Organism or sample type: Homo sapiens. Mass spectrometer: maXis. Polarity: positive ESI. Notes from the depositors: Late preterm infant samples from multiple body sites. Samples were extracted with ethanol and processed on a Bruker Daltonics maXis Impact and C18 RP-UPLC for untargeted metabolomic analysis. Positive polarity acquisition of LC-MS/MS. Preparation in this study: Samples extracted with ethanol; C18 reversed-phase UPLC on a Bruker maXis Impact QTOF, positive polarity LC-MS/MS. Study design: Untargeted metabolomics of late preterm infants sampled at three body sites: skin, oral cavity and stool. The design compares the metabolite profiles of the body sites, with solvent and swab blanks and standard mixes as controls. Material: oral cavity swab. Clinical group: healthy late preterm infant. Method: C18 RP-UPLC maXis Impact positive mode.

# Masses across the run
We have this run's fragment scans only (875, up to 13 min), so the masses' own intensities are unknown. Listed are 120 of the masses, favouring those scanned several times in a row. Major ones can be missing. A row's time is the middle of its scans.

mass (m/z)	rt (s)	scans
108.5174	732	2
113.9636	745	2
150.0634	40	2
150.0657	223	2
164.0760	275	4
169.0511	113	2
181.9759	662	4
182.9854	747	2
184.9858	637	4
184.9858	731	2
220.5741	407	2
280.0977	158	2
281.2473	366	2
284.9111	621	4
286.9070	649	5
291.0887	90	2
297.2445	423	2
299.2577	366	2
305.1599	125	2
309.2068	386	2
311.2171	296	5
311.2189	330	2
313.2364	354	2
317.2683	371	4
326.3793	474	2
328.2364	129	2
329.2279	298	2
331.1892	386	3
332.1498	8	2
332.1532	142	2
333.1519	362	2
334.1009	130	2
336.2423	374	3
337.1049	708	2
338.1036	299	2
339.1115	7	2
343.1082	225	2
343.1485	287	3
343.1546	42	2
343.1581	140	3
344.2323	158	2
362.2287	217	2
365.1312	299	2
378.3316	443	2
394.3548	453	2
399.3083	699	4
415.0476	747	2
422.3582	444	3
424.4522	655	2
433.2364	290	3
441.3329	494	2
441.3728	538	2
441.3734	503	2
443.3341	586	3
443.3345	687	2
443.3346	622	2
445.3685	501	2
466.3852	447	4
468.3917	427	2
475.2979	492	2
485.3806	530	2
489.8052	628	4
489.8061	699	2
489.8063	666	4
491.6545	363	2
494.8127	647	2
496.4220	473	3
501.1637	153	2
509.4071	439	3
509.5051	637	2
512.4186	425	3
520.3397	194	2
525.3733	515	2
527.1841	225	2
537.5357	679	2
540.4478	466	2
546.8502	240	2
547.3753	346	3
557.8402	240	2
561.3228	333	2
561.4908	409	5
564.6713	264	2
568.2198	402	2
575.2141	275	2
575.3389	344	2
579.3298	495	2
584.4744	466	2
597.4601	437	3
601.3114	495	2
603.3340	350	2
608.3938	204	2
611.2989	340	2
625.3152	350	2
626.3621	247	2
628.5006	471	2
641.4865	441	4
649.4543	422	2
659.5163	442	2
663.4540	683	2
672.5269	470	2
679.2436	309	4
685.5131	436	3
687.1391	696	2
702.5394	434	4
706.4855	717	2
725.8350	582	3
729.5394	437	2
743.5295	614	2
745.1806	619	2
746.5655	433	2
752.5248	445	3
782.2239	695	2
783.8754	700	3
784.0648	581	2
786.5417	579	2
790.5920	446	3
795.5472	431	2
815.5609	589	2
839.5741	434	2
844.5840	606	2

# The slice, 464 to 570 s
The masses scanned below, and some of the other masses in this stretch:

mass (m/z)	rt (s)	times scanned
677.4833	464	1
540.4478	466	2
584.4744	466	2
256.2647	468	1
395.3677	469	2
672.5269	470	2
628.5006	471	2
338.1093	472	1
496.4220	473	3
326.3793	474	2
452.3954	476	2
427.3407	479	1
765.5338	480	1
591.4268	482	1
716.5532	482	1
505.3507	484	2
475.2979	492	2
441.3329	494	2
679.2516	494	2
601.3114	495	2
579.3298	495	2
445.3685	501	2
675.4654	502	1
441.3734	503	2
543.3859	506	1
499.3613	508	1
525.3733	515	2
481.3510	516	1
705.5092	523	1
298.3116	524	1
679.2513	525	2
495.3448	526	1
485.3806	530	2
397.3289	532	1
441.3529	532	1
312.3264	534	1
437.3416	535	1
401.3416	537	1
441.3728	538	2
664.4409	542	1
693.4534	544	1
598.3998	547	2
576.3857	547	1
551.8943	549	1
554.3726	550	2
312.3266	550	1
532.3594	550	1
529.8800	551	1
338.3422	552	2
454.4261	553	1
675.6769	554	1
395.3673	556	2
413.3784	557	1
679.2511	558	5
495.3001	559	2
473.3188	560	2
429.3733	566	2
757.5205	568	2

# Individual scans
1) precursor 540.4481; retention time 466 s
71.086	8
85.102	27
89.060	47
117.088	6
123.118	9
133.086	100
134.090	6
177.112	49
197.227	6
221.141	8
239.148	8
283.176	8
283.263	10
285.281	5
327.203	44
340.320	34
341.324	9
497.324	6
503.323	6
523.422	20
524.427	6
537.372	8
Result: [M+NH4]+ of C28H58O8; a weak lead is CCCCCCCCCCCCCCOCCOCCOCCOCCOCCOCCOCCO or something close to it. (p = 0.68).
Fragment ions: 523.422 C28H59O8+ loss of NH3 | 327.203 C14H31O8+ | 285.281 C18H37O2+ | 283.263 C18H35O2+ | 283.176 C12H27O7+ | 239.148 C10H23O6+ | 197.227 C14H29+ | 85.102 C6H13+ | 71.086 C5H11+

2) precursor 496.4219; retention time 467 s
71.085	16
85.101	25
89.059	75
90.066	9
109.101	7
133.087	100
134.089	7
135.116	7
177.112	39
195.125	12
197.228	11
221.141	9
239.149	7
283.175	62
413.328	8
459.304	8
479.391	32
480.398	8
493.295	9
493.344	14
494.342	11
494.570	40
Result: C26H58NO7+; most likely C26H54O7 as [M+NH4]+. No structure assigned. This scan alone may not settle the call. (p = 0.85).
Ranked candidates for C26H54O7 [M+NH4]+: 3,6,9,12,15,18-Hexaoxadotriacontan-1-ol, CCCCCCCCCCCCCCOCCOCCOCCOCCOCCOCCO 28% | CCCCCCCCCCCCC(C)OCCOCCOCCOCCOCCOCCO (in silico) 5% | not listed 67%
Fragment ions: 479.391 C26H55O7+ loss of NH3 | 283.175 C12H27O7+ | 239.149 C10H23O6+ | 197.228 C14H29+ | 195.125 C8H19O5+ | 135.116 C10H15+ | 109.101 C8H13+ | 85.101 C6H13+ | 71.085 C5H11+

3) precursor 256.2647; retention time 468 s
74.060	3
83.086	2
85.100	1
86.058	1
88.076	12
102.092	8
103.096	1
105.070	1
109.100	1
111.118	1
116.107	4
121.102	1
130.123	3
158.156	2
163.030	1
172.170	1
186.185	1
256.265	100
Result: Level 3: C16H33NO | [M+H]+ | Palmitamide or isomer | CCCCCCCCCCCCCCCC(N)=O Lipid shorthand: FA 16:0 amide. Chain isomers are possible.
Fragment ions: 256.265 C16H34NO+ (precursor) | 186.185 C11H24NO+ loss of C5H10 | 172.170 C10H22NO+ loss of C6H12 | 130.123 C7H16NO+ loss of C9H18 | 116.107 C6H14NO+ loss of C10H20 | 102.092 C5H12NO+ loss of C11H22 | 88.076 C4H10NO+ loss of C12H24 | 85.100 C6H13+ loss of C10H21NO | 83.086 C6H11+ loss of C10H23NO | 74.060 C3H8NO+ loss of C13H26

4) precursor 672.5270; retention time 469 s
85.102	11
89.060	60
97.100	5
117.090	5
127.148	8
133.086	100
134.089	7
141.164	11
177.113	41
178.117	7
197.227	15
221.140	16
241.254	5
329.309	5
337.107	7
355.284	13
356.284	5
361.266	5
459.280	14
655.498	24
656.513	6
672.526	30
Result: C34H74NO11+; most likely C34H70O11 as [M+NH4]+. No structure assigned. This scan alone may not settle the call. (p = 0.71).
Ranked candidates for C34H70O11 [M+NH4]+: CCCCCCCCCCCCCCOCCOCCOCCOCCOCCOCCOCCOCCOCCOCCO 25% | CCCCCCCCOCCOCCOCCOCCOCCOCCOCCOCCOCCOCCOCCCCCC 10% | CCCCCCCOCCOCCOCCOCCOCCOCCOCCOCCOCCOCCOCCCCCCC 3% | not listed 62%
Fragment ions: 672.526 C34H74NO11+ (precursor) | 655.498 C34H71O11+ loss of NH3 | 459.280 C20H43O11+ | 355.284 C21H39O4+ | 241.254 C16H33O+ | 221.140 C10H21O5+ | 197.227 C14H29+ | 177.113 C8H17O4+ | 141.164 C10H21+ | 133.086 C6H13O3+ | 127.148 C9H19+ | 117.090 C6H13O2+ | 97.100 C7H13+ | 89.060 C4H9O2+ | 85.102 C6H13+

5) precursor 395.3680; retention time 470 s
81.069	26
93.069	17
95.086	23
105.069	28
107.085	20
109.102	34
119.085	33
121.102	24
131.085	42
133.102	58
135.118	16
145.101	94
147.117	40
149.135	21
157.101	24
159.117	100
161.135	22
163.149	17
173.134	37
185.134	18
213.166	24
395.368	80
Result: Tentative composition C29H47+. (p = 0.88).
Ranked candidates: Ikshusterol, CCC(CCC(C)C1CCC2C3C(O)C=C4CC(O)CCC4(C)C3CCC12C)C(C)C as [M+H-2H2O]+ 19% | Stigmast-4-ene-3,6-diol, CCC(CCC(C)C1CCC2C3CC(O)C4=CC(O)CCC4(C)C3CCC12C)C(C)C as [M+H-2H2O]+ 4% | CCC(CCC(C)C1CCC2C3C=CC4=CC=CCC4(C)C3CCC12C)C(C)C as [M+H]+ 4% | not listed 73%
Fragment ions: 395.368 C29H47+ (precursor) | 185.134 C14H17+ | 173.134 C13H17+ | 163.149 C12H19+ | 159.117 C12H15+ | 157.101 C12H13+ | 147.117 C11H15+ | 145.101 C11H13+ | 135.118 C10H15+ | 133.102 C10H13+ | 131.085 C10H11+ | 121.102 C9H13+ | 119.085 C9H11+ | 109.102 C8H13+ | 107.085 C8H11+ | 105.069 C8H9+ | 95.086 C7H11+ | 93.069 C7H9+ | 81.069 C6H9+

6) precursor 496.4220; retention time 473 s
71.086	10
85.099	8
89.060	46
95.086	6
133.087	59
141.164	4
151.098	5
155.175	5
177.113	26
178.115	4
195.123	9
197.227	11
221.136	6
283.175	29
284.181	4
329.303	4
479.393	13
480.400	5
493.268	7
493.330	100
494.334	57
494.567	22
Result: C26H58NO7+; most likely C26H54O7 as [M+NH4]+. No structure assigned. This scan alone may not settle the call. (p = 0.85).
Ranked candidates for C26H54O7 [M+NH4]+: 3,6,9,12,15,18-Hexaoxadotriacontan-1-ol, CCCCCCCCCCCCCCOCCOCCOCCOCCOCCOCCO 28% | CCCCCCCCCCCCC(C)OCCOCCOCCOCCOCCOCCO (in silico) 5% | not listed 67%
Fragment ions: 479.393 C26H55O7+ loss of NH3 | 283.175 C12H27O7+ | 197.227 C14H29+ | 195.123 C8H19O5+ | 141.164 C10H21+ | 95.086 C7H11+ | 71.086 C5H11+

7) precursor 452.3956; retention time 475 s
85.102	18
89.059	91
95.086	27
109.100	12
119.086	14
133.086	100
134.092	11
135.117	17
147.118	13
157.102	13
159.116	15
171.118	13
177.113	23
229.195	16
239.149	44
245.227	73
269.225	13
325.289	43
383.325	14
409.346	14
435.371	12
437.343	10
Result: [M+NH4]+ of C24H50O6; a weak lead is CCCCCCCCCCCCCCOCCOCCOCCOCCOCCO or something close to it. This scan alone may not settle the call. (p = 0.69).
Fragment ions: 435.371 C24H51O6+ loss of NH3 | 245.227 C18H29+ | 239.149 C10H23O6+ | 229.195 C17H25+ | 171.118 C13H15+ | 159.116 C12H15+ | 157.102 C12H13+ | 147.118 C11H15+ | 135.117 C10H15+ | 119.086 C9H11+ | 109.100 C8H13+ | 95.086 C7H11+ | 85.102 C6H13+

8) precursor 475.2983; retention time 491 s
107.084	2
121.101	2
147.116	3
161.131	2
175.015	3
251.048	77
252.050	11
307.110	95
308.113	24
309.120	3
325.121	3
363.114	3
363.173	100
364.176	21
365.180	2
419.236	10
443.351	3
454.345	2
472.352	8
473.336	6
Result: C28H44O4P+; most likely C28H43O4P as [M+H]+. No structure assigned. (p = 0.89). Class: Organic phosphoric acids and derivatives.
Fragment ions: 419.236 C24H36O4P+ loss of C4H8 | 363.173 C20H28O4P+ loss of C8H16 | 307.110 C16H20O4P+ loss of C12H24

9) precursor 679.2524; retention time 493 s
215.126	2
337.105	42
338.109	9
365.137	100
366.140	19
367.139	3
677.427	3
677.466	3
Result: Ranked ion formulas (unconfirmed): C40H39O10+, score 0.15. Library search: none.

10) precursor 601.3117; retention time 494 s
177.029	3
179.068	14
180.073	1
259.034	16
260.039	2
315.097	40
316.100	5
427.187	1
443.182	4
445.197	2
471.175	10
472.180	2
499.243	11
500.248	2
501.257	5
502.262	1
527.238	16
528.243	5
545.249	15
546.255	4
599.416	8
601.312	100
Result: C28H51NaO10P+; most likely C28H51O10P as [M+Na]+. No structure assigned. (p = 0.85).
Fragment ions: 601.312 C28H51NaO10P+ (precursor) | 545.249 C24H43NaO10P+ loss of C4H8 | 527.238 C24H41NaO9P+ loss of C4H10O | 471.175 C20H33NaO9P+ loss of C8H18O | 443.182 C19H33NaO8P+ loss of C9H18O2 | 179.068 C8H12NaO3+ | 177.029 C4H11NaO4P+

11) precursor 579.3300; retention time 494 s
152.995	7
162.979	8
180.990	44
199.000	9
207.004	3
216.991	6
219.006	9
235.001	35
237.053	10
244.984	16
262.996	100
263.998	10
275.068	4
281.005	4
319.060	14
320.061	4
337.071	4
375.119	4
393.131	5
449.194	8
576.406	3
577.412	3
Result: Elutes with scan 10, and together they fit one molecule, C28H51O10P, as [M+Na]+ there and [M+H]+ here. The ion is then C28H52O10P+.
Fragment ions: 449.194 C20H34O9P+ loss of C8H18O | 393.131 C16H26O9P+ loss of C12H26O | 244.984 C8H6O7P+ | 216.991 C7H6O6P+ | 199.000 C4H8O7P+ | 180.990 C4H6O6P+ | 162.979 C4H4O5P+ | 152.995 C3H6O5P+

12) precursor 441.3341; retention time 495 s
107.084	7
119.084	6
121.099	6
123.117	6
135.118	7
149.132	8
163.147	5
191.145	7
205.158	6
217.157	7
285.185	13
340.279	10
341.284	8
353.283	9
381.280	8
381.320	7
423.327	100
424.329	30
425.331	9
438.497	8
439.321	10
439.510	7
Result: C29H45O3+; most likely C29H44O3 as [M+H]+. No structure assigned. This scan alone may not settle the call. (p = 0.79).
Fragment ions: 423.327 C29H43O2+ loss of H2O | 381.280 C26H37O2+ loss of C3H8O | 353.283 C25H37O+ loss of C4H8O2 | 341.284 C24H37O+ loss of C5H8O2 | 285.185 C19H25O2+ loss of C10H20O | 217.157 C15H21O+ | 205.158 C14H21O+ | 191.145 C13H19O+ | 163.147 C12H19+ | 149.132 C11H17+ | 135.118 C10H15+ | 123.117 C9H15+ | 119.084 C9H11+ | 107.084 C8H11+

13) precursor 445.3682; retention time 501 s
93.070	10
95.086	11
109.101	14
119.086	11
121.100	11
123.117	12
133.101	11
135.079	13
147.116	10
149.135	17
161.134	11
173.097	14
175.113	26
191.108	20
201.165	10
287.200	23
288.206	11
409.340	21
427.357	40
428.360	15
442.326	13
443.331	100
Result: C29H49O3+; most likely C29H48O3 as [M+H]+. No structure assigned. (p = 0.76).
Fragment ions: 427.357 C29H47O2+ loss of H2O | 287.200 C19H27O2+ loss of C10H22O | 201.165 C15H21+ | 191.108 C12H15O2+ | 175.113 C12H15O+ | 173.097 C12H13O+ | 147.116 C11H15+ | 133.101 C10H13+ | 123.117 C9H15+ | 121.100 C9H13+ | 119.086 C9H11+ | 109.101 C8H13+ | 95.086 C7H11+ | 93.070 C7H9+

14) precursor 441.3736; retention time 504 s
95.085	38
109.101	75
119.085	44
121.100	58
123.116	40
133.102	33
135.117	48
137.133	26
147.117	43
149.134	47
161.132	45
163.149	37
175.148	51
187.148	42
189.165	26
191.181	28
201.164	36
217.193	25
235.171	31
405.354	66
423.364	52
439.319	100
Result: The ion is C30H49O2+. This scan alone may not settle the call. (p = 0.95).
Fragment ions: 423.364 C30H47O+ loss of H2O | 405.354 C30H45+ loss of 2 H2O | 235.171 C15H23O2+ | 217.193 C16H25+ | 201.164 C15H21+ | 191.181 C14H23+ | 189.165 C14H21+ | 187.148 C14H19+ | 175.148 C13H19+ | 163.149 C12H19+ | 161.132 C12H17+ | 149.134 C11H17+ | 147.117 C11H15+ | 137.133 C10H17+ | 135.117 C10H15+ | 133.102 C10H13+ | 123.116 C9H15+ | 121.100 C9H13+ | 119.085 C9H11+ | 109.101 C8H13+ | 95.085 C7H11+

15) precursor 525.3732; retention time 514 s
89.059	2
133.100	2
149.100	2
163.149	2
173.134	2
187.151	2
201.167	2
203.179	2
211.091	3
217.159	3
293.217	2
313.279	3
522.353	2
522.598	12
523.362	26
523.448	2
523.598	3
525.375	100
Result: C28H54NaO7+; most likely C28H54O7 as [M+Na]+. No structure assigned.

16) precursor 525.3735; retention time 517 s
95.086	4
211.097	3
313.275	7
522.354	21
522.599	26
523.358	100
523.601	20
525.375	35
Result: C28H54NaO7+; most likely C28H54O7 as [M+Na]+. No structure assigned.

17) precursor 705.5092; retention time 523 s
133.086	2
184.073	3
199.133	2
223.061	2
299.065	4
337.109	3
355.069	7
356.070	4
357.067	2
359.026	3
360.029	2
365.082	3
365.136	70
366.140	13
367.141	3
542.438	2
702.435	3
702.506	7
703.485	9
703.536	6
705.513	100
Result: Ranked ion formulas (unconfirmed): C38H74O9P+, score 0.11. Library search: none.

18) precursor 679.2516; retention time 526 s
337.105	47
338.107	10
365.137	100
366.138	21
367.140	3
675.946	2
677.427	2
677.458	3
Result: Ranked ion formulas (unconfirmed): C40H39O10+, score 0.18. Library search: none.

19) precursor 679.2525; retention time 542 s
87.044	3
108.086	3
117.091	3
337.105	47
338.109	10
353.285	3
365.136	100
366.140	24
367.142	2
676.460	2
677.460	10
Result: Ranked ion formulas (unconfirmed): C40H39O10+, score 0.14. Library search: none.

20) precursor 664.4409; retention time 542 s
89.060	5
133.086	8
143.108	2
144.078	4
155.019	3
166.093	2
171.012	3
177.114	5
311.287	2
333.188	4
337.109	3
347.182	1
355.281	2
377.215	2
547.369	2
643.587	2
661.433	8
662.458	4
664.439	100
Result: Fragments with one fitting formula: 143.108 C8H15O2+, 89.060 C4H9O2+. No formula scored well. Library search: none.

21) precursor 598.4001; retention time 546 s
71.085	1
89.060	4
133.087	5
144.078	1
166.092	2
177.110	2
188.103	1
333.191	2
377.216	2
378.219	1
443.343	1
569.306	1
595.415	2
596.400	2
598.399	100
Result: Fragments with one fitting formula: 89.060 C4H9O2+, 71.085 C5H11+. No formula scored well. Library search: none.

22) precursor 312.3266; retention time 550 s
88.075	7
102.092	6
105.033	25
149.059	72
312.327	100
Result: The ion is C20H42NO+.

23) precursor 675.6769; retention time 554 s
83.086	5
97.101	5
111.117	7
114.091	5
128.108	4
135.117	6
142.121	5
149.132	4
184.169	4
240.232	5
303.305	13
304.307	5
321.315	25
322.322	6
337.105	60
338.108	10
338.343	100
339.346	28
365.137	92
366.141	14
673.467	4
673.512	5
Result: The ion is C44H87N2O2+. Much of the strong signal is not assigned to this ion.

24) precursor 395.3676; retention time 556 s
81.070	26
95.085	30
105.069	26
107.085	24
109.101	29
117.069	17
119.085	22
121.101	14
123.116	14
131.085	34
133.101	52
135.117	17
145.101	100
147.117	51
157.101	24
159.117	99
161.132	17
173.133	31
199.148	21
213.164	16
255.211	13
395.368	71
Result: Tentative composition C29H47+. (p = 0.88).
Ranked candidates: Ikshusterol, CCC(CCC(C)C1CCC2C3C(O)C=C4CC(O)CCC4(C)C3CCC12C)C(C)C as [M+H-2H2O]+ 19% | Stigmast-4-ene-3,6-diol, CCC(CCC(C)C1CCC2C3CC(O)C4=CC(O)CCC4(C)C3CCC12C)C(C)C as [M+H-2H2O]+ 4% | CCC(CCC(C)C1CCC2C3C=CC4=CC=CCC4(C)C3CCC12C)C(C)C as [M+H]+ 4% | not listed 73%
Fragment ions: 395.368 C29H47+ (precursor) | 255.211 C19H27+ loss of C10H20 | 213.164 C16H21+ loss of C13H26 | 199.148 C15H19+ loss of C14H28 | 173.133 C13H17+ | 161.132 C12H17+ | 159.117 C12H15+ | 157.101 C12H13+ | 147.117 C11H15+ | 145.101 C11H13+ | 135.117 C10H15+ | 133.101 C10H13+ | 131.085 C10H11+ | 123.116 C9H15+ | 121.101 C9H13+ | 119.085 C9H11+ | 117.069 C9H9+ | 109.101 C8H13+ | 107.085 C8H11+ | 105.069 C8H9+ | 95.085 C7H11+ | 81.070 C6H9+

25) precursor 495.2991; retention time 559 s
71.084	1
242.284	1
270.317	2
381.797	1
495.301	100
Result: The ion is C29H45NaO3P+. This ion alone may not settle the call.

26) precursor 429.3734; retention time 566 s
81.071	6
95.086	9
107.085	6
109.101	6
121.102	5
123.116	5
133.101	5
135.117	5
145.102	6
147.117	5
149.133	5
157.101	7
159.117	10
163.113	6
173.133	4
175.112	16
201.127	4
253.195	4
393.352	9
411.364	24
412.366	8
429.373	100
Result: [M+H]+ of C29H48O2; a weak lead is CCC(CCC(C)C1CCC2C3C(=O)C=C4CC(O)CCC4(C)C3CCC12C)C(C)C or something close to it. (p = 0.51).
Ranked candidates for C29H48O2 [M+H]+: CCC(CCC(C)C1CCC2C3C(=O)C=C4CC(O)CCC4(C)C3CCC12C)C(C)C 24% | 6alpha-hydroxystigmast-4-en-3-one, CCC(CCC(C)C1CCC2C3CC(O)C4=CC(=O)CCC4(C)C3CCC12C)C(C)C 10% | CCC(CCC(C)C1CCC2C3C(C=O)=C4CC(O)CCC4(C)C3CCC12C)C(C)C 5% | not listed 61%
Fragment ions: 429.373 C29H49O2+ (precursor) | 411.364 C29H47O+ loss of H2O | 393.352 C29H45+ loss of 2 H2O | 201.127 C14H17O+ | 175.112 C12H15O+ | 173.133 C13H17+ | 163.113 C11H15O+ | 159.117 C12H15+ | 157.101 C12H13+ | 149.133 C11H17+ | 147.117 C11H15+ | 145.102 C11H13+ | 135.117 C10H15+ | 133.101 C10H13+ | 123.116 C9H15+ | 121.102 C9H13+ | 109.101 C8H13+ | 107.085 C8H11+ | 95.086 C7H11+ | 81.071 C6H9+

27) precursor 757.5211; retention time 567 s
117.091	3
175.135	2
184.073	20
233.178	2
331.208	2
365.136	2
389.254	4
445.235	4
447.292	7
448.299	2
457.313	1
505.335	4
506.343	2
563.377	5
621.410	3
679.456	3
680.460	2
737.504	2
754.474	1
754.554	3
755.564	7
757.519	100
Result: Tentative composition C42H75N2NaO6P+. This ion alone may not settle the call. (p = 0.82).
Fragment ions: 757.519 C42H75N2NaO6P+ (precursor) | 457.313 C22H47N2NaO4P+ | 117.091 C6H13O2+

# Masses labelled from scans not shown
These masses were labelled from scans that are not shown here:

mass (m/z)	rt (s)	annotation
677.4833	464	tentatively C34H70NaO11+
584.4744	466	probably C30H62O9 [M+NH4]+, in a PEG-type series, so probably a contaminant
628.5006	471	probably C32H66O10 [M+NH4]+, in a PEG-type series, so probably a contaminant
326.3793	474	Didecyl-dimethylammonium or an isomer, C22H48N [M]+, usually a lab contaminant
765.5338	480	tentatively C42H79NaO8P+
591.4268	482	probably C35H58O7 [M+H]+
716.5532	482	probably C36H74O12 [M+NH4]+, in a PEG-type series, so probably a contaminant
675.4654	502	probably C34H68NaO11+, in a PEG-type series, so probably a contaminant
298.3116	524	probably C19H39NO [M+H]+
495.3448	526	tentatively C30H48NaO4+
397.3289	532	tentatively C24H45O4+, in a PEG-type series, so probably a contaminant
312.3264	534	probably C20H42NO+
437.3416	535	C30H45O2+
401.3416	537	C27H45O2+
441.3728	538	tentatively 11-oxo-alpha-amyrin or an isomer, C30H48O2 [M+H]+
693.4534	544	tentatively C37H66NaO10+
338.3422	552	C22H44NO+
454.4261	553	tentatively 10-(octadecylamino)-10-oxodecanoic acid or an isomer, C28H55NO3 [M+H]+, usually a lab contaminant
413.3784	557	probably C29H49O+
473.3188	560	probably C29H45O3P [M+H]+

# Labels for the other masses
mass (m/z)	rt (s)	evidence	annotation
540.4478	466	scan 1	tentatively CCCCCCCCCCCCCCOCCOCCOCCOCCOCCOCCOCCO or an isomer, C28H58O8 [M+NH4]+, usually a lab contaminant
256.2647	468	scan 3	tentatively Palmitamide or an isomer, C16H33NO [M+H]+, usually a lab contaminant
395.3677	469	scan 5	tentatively C29H47+
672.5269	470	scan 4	probably C34H70O11 [M+NH4]+, in a PEG-type series, so probably a contaminant
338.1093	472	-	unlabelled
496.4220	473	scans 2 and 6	probably C26H54O7 [M+NH4]+, in a PEG-type series, so probably a contaminant
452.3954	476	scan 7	tentatively CCCCCCCCCCCCCCOCCOCCOCCOCCOCCO or an isomer, C24H50O6 [M+NH4]+, usually a lab contaminant
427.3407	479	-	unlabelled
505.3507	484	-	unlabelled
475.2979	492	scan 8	probably C28H43O4P [M+H]+
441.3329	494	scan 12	probably C29H44O3 [M+H]+
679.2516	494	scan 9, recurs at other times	unlabelled (perhaps background, or a peak's tail)
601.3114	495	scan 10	probably C28H51O10P [M+Na]+
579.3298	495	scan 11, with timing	probably [M+H]+ of the molecule that gives 601.3114 (C28H51O10P)
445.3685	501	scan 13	probably C29H48O3 [M+H]+
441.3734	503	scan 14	probably C30H49O2+
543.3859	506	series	likely an ethoxylated polymer, in a series with steps of C2H4O
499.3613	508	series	likely an ethoxylated polymer, in a series with steps of C2H4O
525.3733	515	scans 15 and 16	probably C28H54O7 [M+Na]+
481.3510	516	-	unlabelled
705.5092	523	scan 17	unlabelled
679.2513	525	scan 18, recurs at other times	unlabelled (perhaps background, or a peak's tail)
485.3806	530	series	likely an ethoxylated polymer, in a series with steps of C2H4O
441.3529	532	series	likely an ethoxylated polymer, in a series with steps of C2H4O
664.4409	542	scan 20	unlabelled
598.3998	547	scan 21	unlabelled
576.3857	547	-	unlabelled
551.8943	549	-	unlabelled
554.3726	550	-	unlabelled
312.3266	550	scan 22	probably C20H42NO+
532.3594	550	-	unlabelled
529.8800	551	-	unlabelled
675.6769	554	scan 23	probably C44H87N2O2+ (the spectrum may be mixed)
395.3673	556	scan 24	tentatively C29H47+
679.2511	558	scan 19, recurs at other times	unlabelled (perhaps background, or a peak's tail)
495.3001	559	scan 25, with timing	probably [M+Na]+ of the molecule that gives 473.3188 (C29H45O3P)
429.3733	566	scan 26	tentatively CCC(CCC(C)C1CCC2C3C(=O)C=C4CC(O)CCC4(C)C3CCC12C)C(C)C or an isomer, C29H48O2 [M+H]+
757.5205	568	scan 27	tentatively C42H75N2NaO6P+

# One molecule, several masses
- At 495 s, 2 masses probably come from one molecule, C28H51O10P: 601.3114 [M+Na]+ and 579.3298 [M+H]+.
- At 560 s, 2 masses probably come from one molecule, C29H45O3P: 473.3188 [M+H]+ and 495.3001 [M+Na]+.